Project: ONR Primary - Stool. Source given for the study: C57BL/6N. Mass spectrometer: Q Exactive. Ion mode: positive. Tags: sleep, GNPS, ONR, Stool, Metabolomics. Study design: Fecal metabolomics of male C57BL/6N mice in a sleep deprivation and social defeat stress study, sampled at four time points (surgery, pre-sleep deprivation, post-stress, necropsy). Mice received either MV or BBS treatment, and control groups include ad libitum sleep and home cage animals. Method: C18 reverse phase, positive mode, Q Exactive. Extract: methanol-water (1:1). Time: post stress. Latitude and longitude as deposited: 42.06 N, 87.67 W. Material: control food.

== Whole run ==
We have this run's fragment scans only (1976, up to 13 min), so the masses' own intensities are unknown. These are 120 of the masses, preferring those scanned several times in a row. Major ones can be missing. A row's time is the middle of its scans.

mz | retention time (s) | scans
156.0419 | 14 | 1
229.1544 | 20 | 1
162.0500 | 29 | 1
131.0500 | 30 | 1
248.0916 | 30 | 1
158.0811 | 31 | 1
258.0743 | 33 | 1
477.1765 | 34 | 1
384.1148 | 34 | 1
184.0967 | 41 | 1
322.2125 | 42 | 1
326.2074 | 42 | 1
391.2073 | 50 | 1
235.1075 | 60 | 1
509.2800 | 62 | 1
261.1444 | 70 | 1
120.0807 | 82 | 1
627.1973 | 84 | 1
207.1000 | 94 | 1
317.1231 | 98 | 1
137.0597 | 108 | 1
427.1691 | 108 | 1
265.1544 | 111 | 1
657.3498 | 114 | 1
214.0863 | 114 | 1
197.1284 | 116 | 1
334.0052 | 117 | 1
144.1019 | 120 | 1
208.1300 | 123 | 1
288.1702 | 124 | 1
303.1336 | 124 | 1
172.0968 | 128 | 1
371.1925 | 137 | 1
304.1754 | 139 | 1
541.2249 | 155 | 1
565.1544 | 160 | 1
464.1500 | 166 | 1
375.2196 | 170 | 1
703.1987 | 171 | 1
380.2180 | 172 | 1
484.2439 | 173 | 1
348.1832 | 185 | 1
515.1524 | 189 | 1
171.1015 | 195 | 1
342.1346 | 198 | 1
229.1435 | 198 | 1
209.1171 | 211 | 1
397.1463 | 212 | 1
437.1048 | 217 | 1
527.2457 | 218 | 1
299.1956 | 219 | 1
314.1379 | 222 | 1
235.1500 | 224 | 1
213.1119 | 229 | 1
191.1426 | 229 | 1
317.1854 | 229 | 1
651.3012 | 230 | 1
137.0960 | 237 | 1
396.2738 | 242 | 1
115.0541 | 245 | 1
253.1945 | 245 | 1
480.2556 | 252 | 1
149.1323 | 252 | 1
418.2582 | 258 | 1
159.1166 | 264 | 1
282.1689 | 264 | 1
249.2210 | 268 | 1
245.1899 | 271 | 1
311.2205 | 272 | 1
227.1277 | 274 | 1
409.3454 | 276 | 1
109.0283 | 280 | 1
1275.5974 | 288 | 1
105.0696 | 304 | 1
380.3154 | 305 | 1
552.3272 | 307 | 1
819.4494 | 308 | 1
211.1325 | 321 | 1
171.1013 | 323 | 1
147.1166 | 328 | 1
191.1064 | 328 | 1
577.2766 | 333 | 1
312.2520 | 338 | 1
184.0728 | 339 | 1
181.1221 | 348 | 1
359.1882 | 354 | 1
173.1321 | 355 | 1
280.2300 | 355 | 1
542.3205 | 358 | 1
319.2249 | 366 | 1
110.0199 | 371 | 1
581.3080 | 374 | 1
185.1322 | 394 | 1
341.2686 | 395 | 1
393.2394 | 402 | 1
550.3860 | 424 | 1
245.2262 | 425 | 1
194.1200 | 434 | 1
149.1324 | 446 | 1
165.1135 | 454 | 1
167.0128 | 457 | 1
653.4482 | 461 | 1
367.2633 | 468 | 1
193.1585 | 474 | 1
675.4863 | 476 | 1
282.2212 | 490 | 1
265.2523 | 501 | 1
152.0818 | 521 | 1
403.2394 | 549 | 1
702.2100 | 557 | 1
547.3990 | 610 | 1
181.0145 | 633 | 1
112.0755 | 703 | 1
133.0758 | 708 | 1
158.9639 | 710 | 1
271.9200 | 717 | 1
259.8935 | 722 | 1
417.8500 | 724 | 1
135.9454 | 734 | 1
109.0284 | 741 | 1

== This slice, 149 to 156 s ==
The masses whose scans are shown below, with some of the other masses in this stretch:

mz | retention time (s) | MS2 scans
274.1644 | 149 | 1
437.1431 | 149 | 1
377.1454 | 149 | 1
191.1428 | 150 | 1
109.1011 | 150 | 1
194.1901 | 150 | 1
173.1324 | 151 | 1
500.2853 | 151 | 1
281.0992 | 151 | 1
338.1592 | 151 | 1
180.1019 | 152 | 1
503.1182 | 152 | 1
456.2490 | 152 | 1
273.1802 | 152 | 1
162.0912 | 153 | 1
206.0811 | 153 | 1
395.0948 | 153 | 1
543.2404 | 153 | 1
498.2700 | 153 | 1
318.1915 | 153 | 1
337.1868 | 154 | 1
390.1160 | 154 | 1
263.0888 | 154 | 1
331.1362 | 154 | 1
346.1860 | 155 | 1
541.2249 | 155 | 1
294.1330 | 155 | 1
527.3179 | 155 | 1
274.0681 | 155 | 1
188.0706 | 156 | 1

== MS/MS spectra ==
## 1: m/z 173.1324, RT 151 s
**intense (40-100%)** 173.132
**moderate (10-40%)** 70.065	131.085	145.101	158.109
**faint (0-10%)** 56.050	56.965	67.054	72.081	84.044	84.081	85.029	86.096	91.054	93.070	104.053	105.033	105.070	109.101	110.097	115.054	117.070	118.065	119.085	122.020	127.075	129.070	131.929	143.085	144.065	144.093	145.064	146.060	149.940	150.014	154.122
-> Mass differences fit C2H4 to 145.101, C3H6 to 131.085, C4H8 to 117.070. Fragments with one fitting formula: 145.101 C11H13+, 143.085 C11H11+, 131.085 C10H11+, 119.085 C9H11+, 117.070 C9H9+, 105.070 C8H9+, 91.054 C7H7+, 67.054 C5H7+.

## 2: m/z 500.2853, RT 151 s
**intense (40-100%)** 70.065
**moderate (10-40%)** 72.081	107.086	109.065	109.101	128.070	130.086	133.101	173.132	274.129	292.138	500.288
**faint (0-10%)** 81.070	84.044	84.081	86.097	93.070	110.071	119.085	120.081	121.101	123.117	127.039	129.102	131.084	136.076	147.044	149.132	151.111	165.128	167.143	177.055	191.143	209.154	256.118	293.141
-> Formula candidates: C25H42NO9+ 0.83. Under C25H42NO9+: peaks explained: 292.138 C12H22NO7+, 274.129 C12H20NO6+, 256.118 C12H18NO5+, 209.154 C13H21O2+, 191.143 C13H19O+, 173.132 C13H17+, 167.143 C11H19O+, 151.111 C10H15O+, 147.044 C9H7O2+, 133.101 C10H13+, 127.039 C6H7O3+, 123.117 C9H15+, 121.101 C9H13+, 109.101 C8H13+, 109.065 C7H9O+, 107.086 C8H11+.

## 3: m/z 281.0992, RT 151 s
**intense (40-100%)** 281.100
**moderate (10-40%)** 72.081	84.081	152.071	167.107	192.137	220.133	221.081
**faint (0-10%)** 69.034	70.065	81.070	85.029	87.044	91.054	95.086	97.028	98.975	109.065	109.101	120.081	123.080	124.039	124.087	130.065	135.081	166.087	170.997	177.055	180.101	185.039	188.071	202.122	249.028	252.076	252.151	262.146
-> Ion formula probably C10H21N2O3S2+. The call may need more than this one scan. Confidence 0.70.
Annotated peaks:
- 69.034: C4H5O+
- 70.065: C4H8N+
- 72.081: C4H10N+
- 81.070: C6H9+
- 84.081: C5H10N+ (loss of C5H11NO3S2)
- 85.029: C4H5O2+ (loss of C6H16N2OS2)
- 87.044: C4H7O2+ (loss of C6H14N2OS2)
- 91.054: C7H7+
- 95.086: C7H11+ (loss of C3H10N2O3S2)
- 97.028: C5H5O2+
- 109.065: C7H9O+
- 109.101: C8H13+ (loss of C2H8N2O3S2)
- 120.081: C8H10N+
- 123.080: C8H11O+
- 124.039: C6H6NO2+
- 130.065: C9H8N+
- 135.081: C9H11O+
- 152.071: C8H10NO2+
- 166.087: C9H12NO2+
- 167.107: C10H15O2+
- 180.101: C10H14NO2+
- 281.100: precursor

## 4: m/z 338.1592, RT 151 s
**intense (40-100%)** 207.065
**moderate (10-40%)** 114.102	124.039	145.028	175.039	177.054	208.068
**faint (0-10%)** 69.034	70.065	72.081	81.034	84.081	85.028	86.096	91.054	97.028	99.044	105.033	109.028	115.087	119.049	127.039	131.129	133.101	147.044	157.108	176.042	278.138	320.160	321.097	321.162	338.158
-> Likely formula C17H23NO6 ([M+H]+, ion C17H24NO6+). Confidence 0.83.
Annotated peaks:
- 72.081: C4H10N+
- 84.081: C5H10N+
- 85.028: C4H5O2+
- 105.033: C7H5O+
- 119.049: C8H7O+
- 124.039: C6H6NO2+
- 127.039: C6H7O3+
- 145.028: C9H5O2+ (loss of C8H19NO4)
- 147.044: C9H7O2+ (loss of C8H17NO4)
- 175.039: C10H7O3+ (loss of C7H17NO3)
- 177.054: C10H9O3+ (loss of C7H15NO3)
- 207.065: C11H11O4+ (loss of C6H13NO2)
- 338.158: precursor
Chance of each structure for C17H23NO6 [M+H]+:
- CCC(C)C(NC(=O)C=Cc1cc(OC)c(O)c(OC)c1)C(=O)O (in silico) (10%)
- COc1cc(C=CC(=O)NC(CC(C)C)C(=O)O)cc(OC)c1O (in silico) (10%)
- not listed (80%)

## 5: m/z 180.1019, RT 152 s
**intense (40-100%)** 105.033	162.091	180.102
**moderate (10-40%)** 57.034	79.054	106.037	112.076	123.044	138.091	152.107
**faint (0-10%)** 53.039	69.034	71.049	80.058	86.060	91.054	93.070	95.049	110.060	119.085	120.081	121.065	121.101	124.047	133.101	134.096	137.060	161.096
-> Ion formula C10H14NO2+; adduct and structure open. Confidence 1.00.
Annotated peaks:
- 57.034: C3H5O+ (loss of C7H9NO)
- 69.034: C4H5O+ (loss of C6H9NO)
- 79.054: C6H7+ (loss of C4H7NO2)
- 95.049: C6H7O+ (loss of C4H7NO)
- 105.033: C7H5O+ (loss of C3H9NO)
- 112.076: C6H10NO+ (loss of C4H4O)
- 120.081: C8H10N+ (loss of C2H4O2)
- 123.044: C7H7O2+ (loss of C3H7N)
- 138.091: C8H12NO+ (loss of C2H2O)
- 152.107: C9H14NO+ (loss of CO)
- 162.091: C10H12NO+ (loss of H2O)
- 180.102: precursor

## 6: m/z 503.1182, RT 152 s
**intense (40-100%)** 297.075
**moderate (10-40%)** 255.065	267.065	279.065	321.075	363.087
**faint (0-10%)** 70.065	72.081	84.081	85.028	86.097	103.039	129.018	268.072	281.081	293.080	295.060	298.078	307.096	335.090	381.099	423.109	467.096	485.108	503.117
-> [M+H]+ of C24H22O12; best candidate, uncertain: O=C(O)CC(=O)OCC1OC(c2c(O)ccc3c(=O)c(-c4ccc(O)cc4)coc23)C(O)C(O)C1O. Confidence 0.53.
Annotated peaks:
- 255.065: C15H11O4+
- 267.065: C16H11O4+
- 279.065: C17H11O4+
- 297.075: C17H13O5+
- 307.096: C19H15O4+ (loss of C5H8O8)
- 321.075: C19H13O5+ (loss of C5H10O7)
- 363.087: C21H15O6+ (loss of C3H8O6)
- 503.117: precursor
Chance of each structure for C24H22O12 [M+H]+:
- O=C(O)CC(=O)OCC1OC(c2c(O)ccc3c(=O)c(-c4ccc(O)cc4)coc23)C(O)C(O)C1O (53%)
- not listed (47%)

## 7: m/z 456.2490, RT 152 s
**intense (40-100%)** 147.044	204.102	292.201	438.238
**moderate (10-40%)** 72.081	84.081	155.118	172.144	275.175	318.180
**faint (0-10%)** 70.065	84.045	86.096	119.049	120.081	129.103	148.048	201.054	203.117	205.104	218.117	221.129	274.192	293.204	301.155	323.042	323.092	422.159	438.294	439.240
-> Ion formula C25H34N3O5+; adduct and structure open. Confidence 0.92.
Annotated peaks:
- 70.065: C4H8N+
- 72.081: C4H10N+
- 84.081: C5H10N+
- 86.096: C5H12N+
- 147.044: C9H7O2+
- 155.118: C8H15N2O+
- 172.144: C8H18N3O+
- 204.102: C12H14NO2+
- 218.117: C13H16NO2+
- 221.129: C12H17N2O2+
- 274.192: C16H24N3O+ (loss of C9H10O4)
- 275.175: C16H23N2O2+ (loss of C9H11NO3)
- 292.201: C16H26N3O2+ (loss of C9H8O3)
- 301.155: C17H21N2O3+ (loss of C8H13NO2)
- 318.180: C17H24N3O3+ (loss of C8H10O2)
- 438.238: C25H32N3O4+ (loss of H2O)

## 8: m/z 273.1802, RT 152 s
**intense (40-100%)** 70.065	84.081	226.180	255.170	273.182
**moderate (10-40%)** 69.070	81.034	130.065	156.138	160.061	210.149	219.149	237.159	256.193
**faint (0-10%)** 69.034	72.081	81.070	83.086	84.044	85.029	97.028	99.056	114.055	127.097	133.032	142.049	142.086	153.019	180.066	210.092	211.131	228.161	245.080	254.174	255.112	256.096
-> Ion formula probably C13H25N2O4+. Confidence 0.90.
Annotated peaks:
- 69.034: C4H5O+
- 69.070: C5H9+
- 70.065: C4H8N+
- 72.081: C4H10N+
- 81.034: C5H5O+ (loss of C8H20N2O3)
- 81.070: C6H9+ (loss of C7H16N2O4)
- 83.086: C6H11+ (loss of C7H14N2O4)
- 84.044: C4H6NO+ (loss of C9H19NO3)
- 84.081: C5H10N+ (loss of C8H15NO4)
- 85.029: C4H5O2+ (loss of C9H20N2O2)
- 97.028: C5H5O2+ (loss of C8H20N2O2)
- 99.056: C4H7N2O+ (loss of C9H18O3)
- 114.055: C5H8NO2+ (loss of C8H17NO2)
- 130.065: C9H8N+
- 142.049: C6H8NO3+ (loss of C7H17NO)
- 142.086: C7H12NO2+ (loss of C6H13NO2)
- 156.138: C9H18NO+ (loss of C4H7NO3)
- 160.061: C6H10NO4+ (loss of C7H15N)
- 210.149: C12H20NO2+ (loss of CH5NO2)
- 219.149: C13H19N2O+ (loss of 3 H2O)
- 237.159: C13H21N2O2+ (loss of 2 H2O)
- 255.170: C13H23N2O3+ (loss of H2O)
- 273.182: precursor

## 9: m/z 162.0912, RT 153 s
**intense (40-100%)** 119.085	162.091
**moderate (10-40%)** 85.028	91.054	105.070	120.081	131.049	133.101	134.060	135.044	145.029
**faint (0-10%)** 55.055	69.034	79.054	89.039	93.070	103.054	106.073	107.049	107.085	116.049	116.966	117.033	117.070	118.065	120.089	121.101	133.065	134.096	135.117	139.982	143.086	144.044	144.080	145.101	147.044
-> Ion formula C10H12NO+; adduct and structure open. Confidence 0.92.
Annotated peaks:
- 55.055: C4H7+ (loss of C6H5NO)
- 69.034: C4H5O+ (loss of C6H7N)
- 79.054: C6H7+ (loss of C4H5NO)
- 89.039: C7H5+ (loss of C3H7NO)
- 91.054: C7H7+ (loss of C3H5NO)
- 93.070: C7H9+ (loss of C3H3NO)
- 103.054: C8H7+ (loss of C2H5NO)
- 105.070: C8H9+ (loss of C2H3NO)
- 107.049: C7H7O+ (loss of C3H5N)
- 107.085: C8H11+ (loss of C2HNO)
- 116.049: C8H6N+ (loss of C2H6O)
- 117.033: C8H5O+ (loss of C2H7N)
- 117.070: C9H9+ (loss of CH3NO)
- 118.065: C8H8N+ (loss of C2H4O)
- 119.085: C9H11+ (loss of HNCO)
- 120.081: C8H10N+ (loss of C2H2O)
- 131.049: C9H7O+ (loss of CH5N)
- 133.065: C9H9O+ (loss of CH3N)
- 134.060: C8H8NO+ (loss of C2H4)
- 134.096: C9H12N+ (loss of CO)
- 144.080: C10H10N+ (loss of H2O)
- 162.091: precursor

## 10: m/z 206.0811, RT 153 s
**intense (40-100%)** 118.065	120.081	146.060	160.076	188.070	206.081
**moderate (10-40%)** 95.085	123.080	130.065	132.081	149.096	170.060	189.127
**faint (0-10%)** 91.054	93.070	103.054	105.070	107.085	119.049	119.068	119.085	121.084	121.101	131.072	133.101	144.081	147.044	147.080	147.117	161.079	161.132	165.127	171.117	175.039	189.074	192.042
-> [M+H]+ of C11H11NO3, probably Indolelactic acid, O=C(O)C(O)Cc1c[nH]c2ccccc12. Confidence 0.86.
Annotated peaks:
- 91.054: C7H7+ (loss of C4H5NO3)
- 103.054: C8H7+ (loss of C3H5NO3)
- 105.070: C8H9+ (loss of C3H3NO3)
- 107.085: C8H11+ (loss of C3HNO3)
- 118.065: C8H8N+ from *c1c[nH]c2ccccc12
- 119.049: C8H7O+ (loss of C3H5NO2)
- 119.085: C9H11+ (loss of C2HNO3)
- 120.081: C8H10N+ (loss of C3H2O3)
- 123.080: C8H11O+ (loss of C3HNO2)
- 130.065: C9H8N+ indolylmethyl (quinolinium)
- 132.081: C9H10N+ from *Cc1c[nH]c2ccccc12
- 144.081: C10H10N+ (loss of CH2O3)
- 146.060: C9H8NO+ (loss of C2H4O2)
- 147.044: C9H7O2+ (loss of C2H5NO)
- 160.076: C10H10NO+ (loss of CH2O2)
- 170.060: C11H8NO+ (loss of 2 H2O)
- 175.039: C10H7O3+ (loss of CH5N)
- 188.070: C11H10NO2+ (loss of H2O)
- 206.081: precursor
Chance of each structure for C11H11NO3 [M+H]+:
- Indolelactic acid, O=C(O)C(O)Cc1c[nH]c2ccccc12 (86%)
- not listed (14%)

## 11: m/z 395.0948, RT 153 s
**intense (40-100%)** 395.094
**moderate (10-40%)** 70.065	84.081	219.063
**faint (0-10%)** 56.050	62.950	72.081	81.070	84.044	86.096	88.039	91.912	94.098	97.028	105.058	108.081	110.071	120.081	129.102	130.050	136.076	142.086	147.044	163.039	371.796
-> Mass differences fit C6H8O6 to 219.063. Fragments with one fitting formula: 142.086 C7H12NO2+, 136.076 C8H10NO+, 130.050 C5H8NO3+, 129.102 C6H13N2O+, 120.081 C8H10N+, 110.071 C5H8N3+, 108.081 C7H10N+, 88.039 C3H6NO2+, 86.096 C5H12N+, 84.081 C5H10N+, 84.044 C4H6NO+, 81.070 C6H9+, 72.081 C4H10N+, 70.065 C4H8N+, 56.050 C3H6N+. Often a marker: 136.076 (tyrosine immonium), 120.081 (phenylalanine immonium), 86.096 (leucine or isoleucine immonium); isomers are possible.

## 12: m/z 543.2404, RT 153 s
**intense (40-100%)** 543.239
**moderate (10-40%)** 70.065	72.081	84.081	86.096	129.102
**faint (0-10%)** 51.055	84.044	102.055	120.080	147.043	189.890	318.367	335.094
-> Fragments with one fitting formula: 120.080 C8H10N+, 102.055 C4H8NO2+, 86.096 C5H12N+, 84.081 C5H10N+, 84.044 C4H6NO+, 72.081 C4H10N+, 70.065 C4H8N+. Often a marker: 120.080 (phenylalanine immonium), 86.096 (leucine or isoleucine immonium), 84.081 (lysine or pipecolate immonium); isomers are possible.

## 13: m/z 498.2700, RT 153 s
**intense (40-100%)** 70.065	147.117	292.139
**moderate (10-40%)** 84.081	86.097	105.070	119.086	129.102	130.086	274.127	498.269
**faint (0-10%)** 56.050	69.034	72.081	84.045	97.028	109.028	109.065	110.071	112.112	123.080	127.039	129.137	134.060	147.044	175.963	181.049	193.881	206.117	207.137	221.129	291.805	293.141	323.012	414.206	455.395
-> Fragments with one fitting formula: 147.117 C11H15+, 130.086 C6H12NO2+, 129.102 C6H13N2O+, 119.086 C9H11+, 110.071 C5H8N3+, 105.070 C8H9+, 86.097 C5H12N+, 84.081 C5H10N+, 84.045 C4H6NO+, 72.081 C4H10N+, 70.065 C4H8N+. Often a marker: 86.097 (leucine or isoleucine immonium), 84.081 (lysine or pipecolate immonium), 70.065 (proline immonium); isomers are possible.

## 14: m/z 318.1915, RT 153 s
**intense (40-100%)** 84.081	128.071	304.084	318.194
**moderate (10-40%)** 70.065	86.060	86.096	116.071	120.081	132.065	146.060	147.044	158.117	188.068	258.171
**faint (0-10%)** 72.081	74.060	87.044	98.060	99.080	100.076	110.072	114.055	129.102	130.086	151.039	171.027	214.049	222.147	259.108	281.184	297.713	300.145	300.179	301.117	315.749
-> Mass differences fit C2H4O2 to 258.171. Fragments with one fitting formula: 158.117 C8H16NO2+, 132.065 C5H10NO3+, 130.086 C6H12NO2+, 129.102 C6H13N2O+, 128.071 C6H10NO2+, 116.071 C5H10NO2+, 114.055 C5H8NO2+, 86.096 C5H12N+, 86.060 C4H8NO+, 84.081 C5H10N+, 72.081 C4H10N+, 70.065 C4H8N+. Often a marker: 84.081 (lysine or pipecolate immonium), 70.065 (proline immonium); isomers are possible.

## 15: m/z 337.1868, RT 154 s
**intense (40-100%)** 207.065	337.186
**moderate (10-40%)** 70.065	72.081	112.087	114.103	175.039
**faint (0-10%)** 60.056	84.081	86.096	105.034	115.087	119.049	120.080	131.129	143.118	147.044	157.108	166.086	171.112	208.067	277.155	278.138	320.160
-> Likely Sinapoylagmatine, COc1cc(C=CC(=O)NCCCCN=C(N)N)cc(OC)c1O or a close isomer (C16H24N4O4, [M+H]+). Confidence 0.90.
Annotated peaks:
- 70.065: C4H8N+
- 72.081: C4H10N+
- 84.081: C5H10N+
- 105.034: C7H5O+
- 112.087: C5H10N3+
- 114.103: C5H12N3+
- 115.087: C5H11N2O+
- 131.129: C5H15N4+
- 143.118: C7H15N2O+ (loss of C9H10N2O3)
- 147.044: C9H7O2+ (loss of C7H18N4O2)
- 175.039: C10H7O3+ (loss of C6H18N4O)
- 207.065: C11H11O4+ (loss of C5H14N4)
- 320.160: C16H22N3O4+ (loss of NH3)
- 337.186: precursor
Chance of each structure for C16H24N4O4 [M+H]+:
- Sinapoylagmatine, COc1cc(C=CC(=O)NCCCCN=C(N)N)cc(OC)c1O (33%)
- not listed (67%)

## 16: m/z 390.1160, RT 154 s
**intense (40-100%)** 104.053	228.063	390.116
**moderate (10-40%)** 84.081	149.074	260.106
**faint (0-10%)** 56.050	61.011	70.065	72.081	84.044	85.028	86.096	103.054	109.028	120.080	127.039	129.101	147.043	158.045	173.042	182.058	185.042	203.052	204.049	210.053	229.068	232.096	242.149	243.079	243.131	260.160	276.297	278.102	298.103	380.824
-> Mass differences fit C6H10O5 to 228.063. Fragments with one fitting formula: 127.039 C6H7O3+, 86.096 C5H12N+, 84.081 C5H10N+, 84.044 C4H6NO+, 70.065 C4H8N+, 56.050 C3H6N+. Often a marker: 84.081 (lysine or pipecolate immonium); isomers are possible.

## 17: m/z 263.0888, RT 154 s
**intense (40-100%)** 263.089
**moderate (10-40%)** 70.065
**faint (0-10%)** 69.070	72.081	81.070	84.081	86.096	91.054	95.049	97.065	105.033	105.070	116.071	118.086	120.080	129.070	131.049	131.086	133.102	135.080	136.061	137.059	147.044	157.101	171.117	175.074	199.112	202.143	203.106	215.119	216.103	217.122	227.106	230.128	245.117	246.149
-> Fragments with one fitting formula: 136.061 C5H6N5+, 135.080 C9H11O+, 133.102 C10H13+, 131.086 C10H11+, 120.080 C8H10N+, 118.086 C5H12NO2+, 116.071 C5H10NO2+, 105.070 C8H9+, 97.065 C6H9O+, 95.049 C6H7O+, 91.054 C7H7+, 86.096 C5H12N+, 84.081 C5H10N+, 81.070 C6H9+, 72.081 C4H10N+, 70.065 C4H8N+, 69.070 C5H9+. Often a marker: 120.080 (phenylalanine immonium), 91.054 (benzyl or tropylium), 86.096 (leucine or isoleucine immonium); isomers are possible.

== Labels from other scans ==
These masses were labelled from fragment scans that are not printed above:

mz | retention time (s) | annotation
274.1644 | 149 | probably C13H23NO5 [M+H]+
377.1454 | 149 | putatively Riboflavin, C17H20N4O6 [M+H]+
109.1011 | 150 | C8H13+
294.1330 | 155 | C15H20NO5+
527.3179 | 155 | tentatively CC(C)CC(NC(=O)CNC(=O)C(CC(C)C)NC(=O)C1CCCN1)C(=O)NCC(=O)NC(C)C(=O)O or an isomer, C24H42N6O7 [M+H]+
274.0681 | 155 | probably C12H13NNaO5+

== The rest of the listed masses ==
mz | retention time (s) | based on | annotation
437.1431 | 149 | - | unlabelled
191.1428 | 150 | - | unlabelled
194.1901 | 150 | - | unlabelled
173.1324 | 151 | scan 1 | unlabelled
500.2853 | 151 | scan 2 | unlabelled
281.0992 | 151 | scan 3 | tentatively C10H21N2O3S2+
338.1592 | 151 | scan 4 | probably C17H23NO6 [M+H]+
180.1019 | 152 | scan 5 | C10H14NO2+
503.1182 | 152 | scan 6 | tentatively O=C(O)CC(=O)OCC1OC(c2c(O)ccc3c(=O)c(-c4ccc(O)cc4)coc23)C(O)C(O)C1O, C24H22O12 [M+H]+
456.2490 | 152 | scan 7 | C25H34N3O5+
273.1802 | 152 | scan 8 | tentatively C13H25N2O4+
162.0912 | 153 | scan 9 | C10H12NO+
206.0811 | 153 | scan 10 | likely Indolelactic acid, C11H11NO3 [M+H]+
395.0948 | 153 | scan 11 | unlabelled
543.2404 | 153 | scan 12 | unlabelled
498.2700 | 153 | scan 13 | unlabelled
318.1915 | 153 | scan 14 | unlabelled
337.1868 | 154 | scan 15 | likely Sinapoylagmatine or an isomer, C16H24N4O4 [M+H]+
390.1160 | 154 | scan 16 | unlabelled
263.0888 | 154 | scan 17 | unlabelled
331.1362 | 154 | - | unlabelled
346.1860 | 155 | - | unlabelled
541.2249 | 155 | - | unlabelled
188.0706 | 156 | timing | probably [M+H-H2O]+ of the molecule that gives 206.0811 (likely Indolelactic acid)

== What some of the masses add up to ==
- At 153 s, 2 masses probably come from one molecule, likely Indolelactic acid (C11H11NO3): 206.0811 [M+H]+ and 188.0706 [M+H-H2O]+.